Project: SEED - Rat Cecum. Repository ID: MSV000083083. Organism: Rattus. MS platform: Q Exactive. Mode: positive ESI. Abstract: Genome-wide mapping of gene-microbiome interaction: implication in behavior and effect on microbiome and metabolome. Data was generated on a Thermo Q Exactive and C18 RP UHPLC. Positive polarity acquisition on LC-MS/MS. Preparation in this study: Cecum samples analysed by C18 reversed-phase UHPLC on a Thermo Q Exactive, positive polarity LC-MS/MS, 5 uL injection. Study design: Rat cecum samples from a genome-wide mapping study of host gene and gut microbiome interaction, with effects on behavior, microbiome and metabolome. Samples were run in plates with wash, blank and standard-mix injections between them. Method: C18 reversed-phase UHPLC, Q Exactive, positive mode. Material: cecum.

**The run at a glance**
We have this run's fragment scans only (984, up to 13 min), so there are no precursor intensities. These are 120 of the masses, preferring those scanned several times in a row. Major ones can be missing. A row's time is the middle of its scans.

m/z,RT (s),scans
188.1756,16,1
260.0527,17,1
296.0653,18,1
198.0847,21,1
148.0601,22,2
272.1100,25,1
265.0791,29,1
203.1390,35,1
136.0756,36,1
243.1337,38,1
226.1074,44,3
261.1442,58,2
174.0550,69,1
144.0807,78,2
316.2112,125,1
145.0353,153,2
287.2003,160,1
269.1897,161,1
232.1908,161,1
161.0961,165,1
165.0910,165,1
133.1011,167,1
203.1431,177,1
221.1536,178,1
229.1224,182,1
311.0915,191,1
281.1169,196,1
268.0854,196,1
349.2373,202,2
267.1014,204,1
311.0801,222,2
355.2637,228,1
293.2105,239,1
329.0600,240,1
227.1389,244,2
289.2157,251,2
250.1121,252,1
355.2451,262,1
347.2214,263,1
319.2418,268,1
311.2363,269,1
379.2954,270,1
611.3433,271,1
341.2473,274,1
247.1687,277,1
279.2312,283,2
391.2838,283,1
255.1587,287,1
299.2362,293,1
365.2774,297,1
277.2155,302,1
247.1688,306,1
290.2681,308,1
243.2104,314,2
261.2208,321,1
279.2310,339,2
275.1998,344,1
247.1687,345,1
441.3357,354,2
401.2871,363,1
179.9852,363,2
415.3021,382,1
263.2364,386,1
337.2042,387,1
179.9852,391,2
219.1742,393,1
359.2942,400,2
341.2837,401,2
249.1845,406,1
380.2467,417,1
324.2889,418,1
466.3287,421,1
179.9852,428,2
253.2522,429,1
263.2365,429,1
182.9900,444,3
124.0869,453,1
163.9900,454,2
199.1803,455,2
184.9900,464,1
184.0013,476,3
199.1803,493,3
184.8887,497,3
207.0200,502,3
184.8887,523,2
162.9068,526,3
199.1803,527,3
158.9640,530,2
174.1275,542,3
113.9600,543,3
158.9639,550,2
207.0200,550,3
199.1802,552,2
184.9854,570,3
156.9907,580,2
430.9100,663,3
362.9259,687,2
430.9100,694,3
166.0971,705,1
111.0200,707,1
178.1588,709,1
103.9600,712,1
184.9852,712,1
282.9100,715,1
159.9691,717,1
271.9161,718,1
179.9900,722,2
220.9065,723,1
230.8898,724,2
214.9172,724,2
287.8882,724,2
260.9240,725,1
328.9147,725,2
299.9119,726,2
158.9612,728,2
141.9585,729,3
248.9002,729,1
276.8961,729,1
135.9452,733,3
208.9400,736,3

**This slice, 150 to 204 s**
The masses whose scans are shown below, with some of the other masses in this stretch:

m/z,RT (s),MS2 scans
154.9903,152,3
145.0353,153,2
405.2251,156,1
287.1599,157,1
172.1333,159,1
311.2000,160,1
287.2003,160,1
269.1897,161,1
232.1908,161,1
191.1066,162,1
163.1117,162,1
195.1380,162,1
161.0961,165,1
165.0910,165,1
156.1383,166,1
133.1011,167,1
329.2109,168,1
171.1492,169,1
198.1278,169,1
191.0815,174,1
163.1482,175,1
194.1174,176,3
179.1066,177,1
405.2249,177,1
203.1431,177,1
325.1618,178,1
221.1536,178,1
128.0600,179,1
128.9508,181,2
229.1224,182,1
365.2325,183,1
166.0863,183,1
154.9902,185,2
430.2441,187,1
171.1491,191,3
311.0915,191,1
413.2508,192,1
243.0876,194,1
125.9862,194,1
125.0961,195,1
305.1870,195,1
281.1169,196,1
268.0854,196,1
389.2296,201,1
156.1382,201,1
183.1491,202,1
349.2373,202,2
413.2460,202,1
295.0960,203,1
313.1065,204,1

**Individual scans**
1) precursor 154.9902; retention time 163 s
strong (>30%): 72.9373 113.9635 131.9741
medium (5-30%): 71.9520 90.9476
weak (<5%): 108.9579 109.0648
Likely inorganic or metal-containing ion.

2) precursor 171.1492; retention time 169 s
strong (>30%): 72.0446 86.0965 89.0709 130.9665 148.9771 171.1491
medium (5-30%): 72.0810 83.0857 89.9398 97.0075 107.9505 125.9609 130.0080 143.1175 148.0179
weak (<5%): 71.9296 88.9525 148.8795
Best ion formula, uncertain: C9H19N2O+.
Assigned peaks:
72.0446 C3H6NO+ (loss of C6H13N)
72.0810 C4H10N+ (loss of C5H9NO)
83.0857 C6H11+ (loss of C3H8N2O)
86.0965 C5H12N+ (loss of C4H7NO)
89.0709 C3H9N2O+ (loss of C6H10)
143.1175 C7H15N2O+ (loss of C2H4)
171.1491 C9H19N2O+ precursor

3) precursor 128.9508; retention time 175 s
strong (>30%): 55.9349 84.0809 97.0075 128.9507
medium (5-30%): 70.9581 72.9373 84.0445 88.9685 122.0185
Likely inorganic or metal-containing ion.

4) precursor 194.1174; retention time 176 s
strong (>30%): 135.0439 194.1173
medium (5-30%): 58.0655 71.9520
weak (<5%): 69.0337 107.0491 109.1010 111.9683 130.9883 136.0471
[M]+ of C11H16NO2; best candidate, uncertain: (4-carboxyphenyl)methyl-trimethylazanium, C[N+](C)(C)Cc1ccc(C(=O)O)cc1.
Assigned peaks:
58.0655 C3H8N+
107.0491 C7H7O+ (loss of C4H9NO)
135.0439 C8H7O2+ (loss of C3H9N)
194.1173 C11H16NO2+ precursor
Candidates for C11H16NO2 [M]+, with the chance of each:
(4-carboxyphenyl)methyl-trimethylazanium, C[N+](C)(C)Cc1ccc(C(=O)O)cc1: 0.57
(3-carboxyphenyl)methyl-trimethylazanium, C[N+](C)(C)Cc1cccc(C(=O)O)c1: 0.06
not listed: 0.37

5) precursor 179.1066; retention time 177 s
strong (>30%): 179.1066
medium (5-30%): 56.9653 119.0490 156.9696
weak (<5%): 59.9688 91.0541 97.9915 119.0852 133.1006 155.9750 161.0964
Ion formula C11H15O2+; adduct and structure open. A better scan would help confirm this.

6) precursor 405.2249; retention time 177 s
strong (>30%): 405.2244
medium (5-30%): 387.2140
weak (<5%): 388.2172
C21H34NaO6+; most likely C21H34O6 as [M+Na]+. No structure assigned.
Assigned peaks:
387.2140 C21H32NaO5+ (loss of H2O)
405.2244 C21H34NaO6+ precursor
Candidates for C21H34O6 [M+Na]+, with the chance of each:
Sarcostin, CC(O)C1(O)CCC2(O)C3(O)CC=C4CC(O)CCC4(C)C3CC(O)C12C: 0.16
CC(O)C1(O)CCC2(O)C3CC=C4CC(O)CCC4(C)C3C(O)C2(O)C1C: 0.03
not listed: 0.81

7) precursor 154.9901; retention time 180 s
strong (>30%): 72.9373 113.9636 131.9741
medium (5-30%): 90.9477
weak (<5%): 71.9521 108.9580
Likely inorganic or metal-containing ion.

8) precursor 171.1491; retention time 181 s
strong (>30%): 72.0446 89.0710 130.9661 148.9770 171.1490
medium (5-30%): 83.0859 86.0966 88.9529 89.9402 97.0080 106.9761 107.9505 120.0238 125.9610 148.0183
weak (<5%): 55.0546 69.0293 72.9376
Best ion formula, uncertain: C9H19N2O+.

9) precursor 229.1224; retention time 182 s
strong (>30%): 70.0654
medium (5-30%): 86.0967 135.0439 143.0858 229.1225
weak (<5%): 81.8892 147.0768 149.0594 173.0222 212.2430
Fragments with one fitting formula: 143.0858 C11H11+, 86.0967 C5H12N+, 70.0654 C4H8N+. Often a marker: 70.0654 (proline immonium); isomers are possible.

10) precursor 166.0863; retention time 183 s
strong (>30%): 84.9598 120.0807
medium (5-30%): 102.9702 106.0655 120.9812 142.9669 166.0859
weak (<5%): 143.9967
Ion formula C9H12NO2+; adduct and structure open. Some main peaks are unassigned, so the spectrum may be mixed.

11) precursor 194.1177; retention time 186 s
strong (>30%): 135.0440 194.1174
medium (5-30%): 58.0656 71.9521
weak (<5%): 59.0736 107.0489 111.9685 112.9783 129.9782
[M]+ of C11H16NO2; best candidate, uncertain: (4-carboxyphenyl)methyl-trimethylazanium, C[N+](C)(C)Cc1ccc(C(=O)O)cc1.
Assigned peaks:
58.0656 C3H8N+
135.0440 C8H7O2+ (loss of C3H9N)
194.1174 C11H16NO2+ precursor
Candidates for C11H16NO2 [M]+, with the chance of each:
(4-carboxyphenyl)methyl-trimethylazanium, C[N+](C)(C)Cc1ccc(C(=O)O)cc1: 0.58
(3-carboxyphenyl)methyl-trimethylazanium, C[N+](C)(C)Cc1cccc(C(=O)O)c1: 0.06
not listed: 0.36

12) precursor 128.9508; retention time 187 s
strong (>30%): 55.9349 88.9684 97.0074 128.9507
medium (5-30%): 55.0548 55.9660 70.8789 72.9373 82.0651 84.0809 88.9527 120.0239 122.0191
Likely inorganic or metal-containing ion.

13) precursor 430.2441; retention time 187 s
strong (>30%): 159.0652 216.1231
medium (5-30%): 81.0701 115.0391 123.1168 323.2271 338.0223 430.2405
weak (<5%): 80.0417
[M+H]+ of C21H35NO8, probably COC(=O)CCC(=O)OCCN1C(C)(C)CC(OC(=O)CCC(=O)OC)CC1(C)C. Likely class: Carboxylic acids and derivatives.
Assigned peaks:
81.0701 C6H9+
115.0391 C5H7O3+ from *C(=O)CCC(=O)OC
123.1168 C9H15+
159.0652 C7H11O4+ from *CCOC(=O)CCC(=O)OC
216.1231 C10H18NO4+
430.2405 C21H36NO8+ precursor
Candidates for C21H35NO8 [M+H]+, with the chance of each:
COC(=O)CCC(=O)OCCN1C(C)(C)CC(OC(=O)CCC(=O)OC)CC1(C)C: 0.76
not listed: 0.24

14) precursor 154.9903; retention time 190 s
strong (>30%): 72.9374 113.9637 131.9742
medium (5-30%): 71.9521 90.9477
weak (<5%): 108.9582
Likely inorganic or metal-containing ion.

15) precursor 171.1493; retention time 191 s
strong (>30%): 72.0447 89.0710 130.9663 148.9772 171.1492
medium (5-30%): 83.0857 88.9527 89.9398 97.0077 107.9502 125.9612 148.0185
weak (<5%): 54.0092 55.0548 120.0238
Best ion formula, uncertain: C9H19N2O+.

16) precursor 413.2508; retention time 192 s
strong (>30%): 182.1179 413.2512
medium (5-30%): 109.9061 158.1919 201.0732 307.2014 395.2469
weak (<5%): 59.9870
Unknown.

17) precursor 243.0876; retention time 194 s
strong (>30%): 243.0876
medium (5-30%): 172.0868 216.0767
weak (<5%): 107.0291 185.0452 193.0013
[M+H]+ of C12H10N4O2; best candidate, uncertain: lumichrome, Cc1cc2nc3[nH]c(=O)[nH]c(=O)c3nc2cc1C. Likely class: Pteridines and derivatives.
Assigned peaks:
172.0868 C10H10N3+ (loss of C2HNO2)
185.0452 C9H5N4O+ (loss of C3H6O)
216.0767 C11H10N3O2+ (loss of HCN)
243.0876 C12H11N4O2+ precursor
Candidates for C12H10N4O2 [M+H]+, with the chance of each:
lumichrome, Cc1cc2nc3[nH]c(=O)[nH]c(=O)c3nc2cc1C: 0.58
Cc1cc(C)c2nc3c(=O)[nH][nH]c(=O)c3nc2c1: 0.06
6,9-dimethyl-1H-benzo[g]pteridine-2,4-dione, Cc1ccc(C)c2nc3c(=O)[nH]c(=O)[nH]c3nc12: 0.05
not listed: 0.31

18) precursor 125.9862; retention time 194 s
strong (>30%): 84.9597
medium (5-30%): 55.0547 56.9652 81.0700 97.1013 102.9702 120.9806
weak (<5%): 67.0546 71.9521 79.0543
Not annotated.

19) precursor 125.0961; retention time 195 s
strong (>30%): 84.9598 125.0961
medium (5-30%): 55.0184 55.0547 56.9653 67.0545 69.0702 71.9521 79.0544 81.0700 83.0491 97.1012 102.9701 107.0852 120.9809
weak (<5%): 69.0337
C8H13O+; most likely C8H12O as [M+H]+. No structure assigned. Some main peaks are unassigned, so the spectrum may be mixed.

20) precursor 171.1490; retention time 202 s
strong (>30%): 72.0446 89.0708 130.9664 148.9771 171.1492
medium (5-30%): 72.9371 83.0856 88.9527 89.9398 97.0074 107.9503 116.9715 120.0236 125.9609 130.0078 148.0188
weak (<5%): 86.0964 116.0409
[M+H]+ of C9H18N2O; best candidate, uncertain: 3-Cyclohexyl-1,1-dimethylurea, CN(C)C(=O)NC1CCCCC1.
Assigned peaks:
72.0446 C3H6NO+ (loss of C6H13N)
83.0856 C6H11+ (loss of C3H8N2O)
86.0964 C5H12N+ (loss of C4H7NO)
89.0708 C3H9N2O+ (loss of C6H10)
171.1492 C9H19N2O+ precursor
Candidates for C9H18N2O [M+H]+, with the chance of each:
3-Cyclohexyl-1,1-dimethylurea, CN(C)C(=O)NC1CCCCC1: 0.59
not listed: 0.41

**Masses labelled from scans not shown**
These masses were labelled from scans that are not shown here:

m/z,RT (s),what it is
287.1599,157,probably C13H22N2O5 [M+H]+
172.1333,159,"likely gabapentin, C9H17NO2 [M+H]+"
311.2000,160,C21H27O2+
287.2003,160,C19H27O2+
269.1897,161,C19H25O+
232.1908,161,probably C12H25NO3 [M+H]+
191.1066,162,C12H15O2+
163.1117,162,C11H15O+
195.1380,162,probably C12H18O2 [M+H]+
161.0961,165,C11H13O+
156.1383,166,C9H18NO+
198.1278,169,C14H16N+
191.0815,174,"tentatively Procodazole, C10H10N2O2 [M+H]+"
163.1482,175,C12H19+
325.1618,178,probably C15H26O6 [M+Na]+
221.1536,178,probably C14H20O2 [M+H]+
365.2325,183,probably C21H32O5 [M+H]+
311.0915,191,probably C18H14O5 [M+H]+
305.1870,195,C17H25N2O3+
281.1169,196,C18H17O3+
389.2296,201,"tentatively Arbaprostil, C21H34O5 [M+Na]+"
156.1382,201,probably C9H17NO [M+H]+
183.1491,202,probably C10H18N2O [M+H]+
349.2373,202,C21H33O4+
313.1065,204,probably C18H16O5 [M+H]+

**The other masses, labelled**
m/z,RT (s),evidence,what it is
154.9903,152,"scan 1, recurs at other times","probably an inorganic or metal-containing ion (perhaps background, or a peak's tail)"
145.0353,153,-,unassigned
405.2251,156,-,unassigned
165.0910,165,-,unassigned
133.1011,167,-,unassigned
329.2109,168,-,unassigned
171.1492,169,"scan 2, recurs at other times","tentatively C9H19N2O+ (perhaps background, or a peak's tail)"
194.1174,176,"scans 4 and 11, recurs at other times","tentatively (4-carboxyphenyl)methyl-trimethylazanium, C11H16NO2 [M]+, usually a lab contaminant (perhaps background, or a peak's tail)"
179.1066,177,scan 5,probably C11H15O2+
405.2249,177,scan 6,probably C21H34O6 [M+Na]+
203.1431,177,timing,probably [M+H-H2O]+ of the molecule that gives 221.1536 (C14H20O2)
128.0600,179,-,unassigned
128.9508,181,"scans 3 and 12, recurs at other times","probably an inorganic or metal-containing ion (perhaps background, or a peak's tail)"
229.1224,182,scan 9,unassigned
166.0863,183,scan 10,probably C9H12NO2+ (the spectrum may be mixed)
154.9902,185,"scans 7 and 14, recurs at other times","probably an inorganic or metal-containing ion (perhaps background, or a peak's tail)"
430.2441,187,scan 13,"likely COC(=O)CCC(=O)OCCN1C(C)(C)CC(OC(=O)CCC(=O)OC)CC1(C)C, C21H35NO8 [M+H]+, usually a lab contaminant"
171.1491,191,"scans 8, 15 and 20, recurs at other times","tentatively 3-Cyclohexyl-1,1-dimethylurea, C9H18N2O [M+H]+ (perhaps background, or a peak's tail)"
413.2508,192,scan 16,unassigned
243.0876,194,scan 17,"tentatively lumichrome, C12H10N4O2 [M+H]+"
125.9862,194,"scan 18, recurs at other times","unassigned (perhaps background, or a peak's tail)"
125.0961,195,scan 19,probably C8H12O [M+H]+ (the spectrum may be mixed)
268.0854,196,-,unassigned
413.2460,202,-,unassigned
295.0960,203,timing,probably [M+H-H2O]+ of the molecule that gives 313.1065 (C18H16O5)

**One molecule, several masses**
- At 178 s, 2 masses probably come from one molecule, C14H20O2: 221.1536 [M+H]+ and 203.1431 [M+H-H2O]+.
- At 204 s, 2 masses probably come from one molecule, C18H16O5: 313.1065 [M+H]+ and 295.0960 [M+H-H2O]+.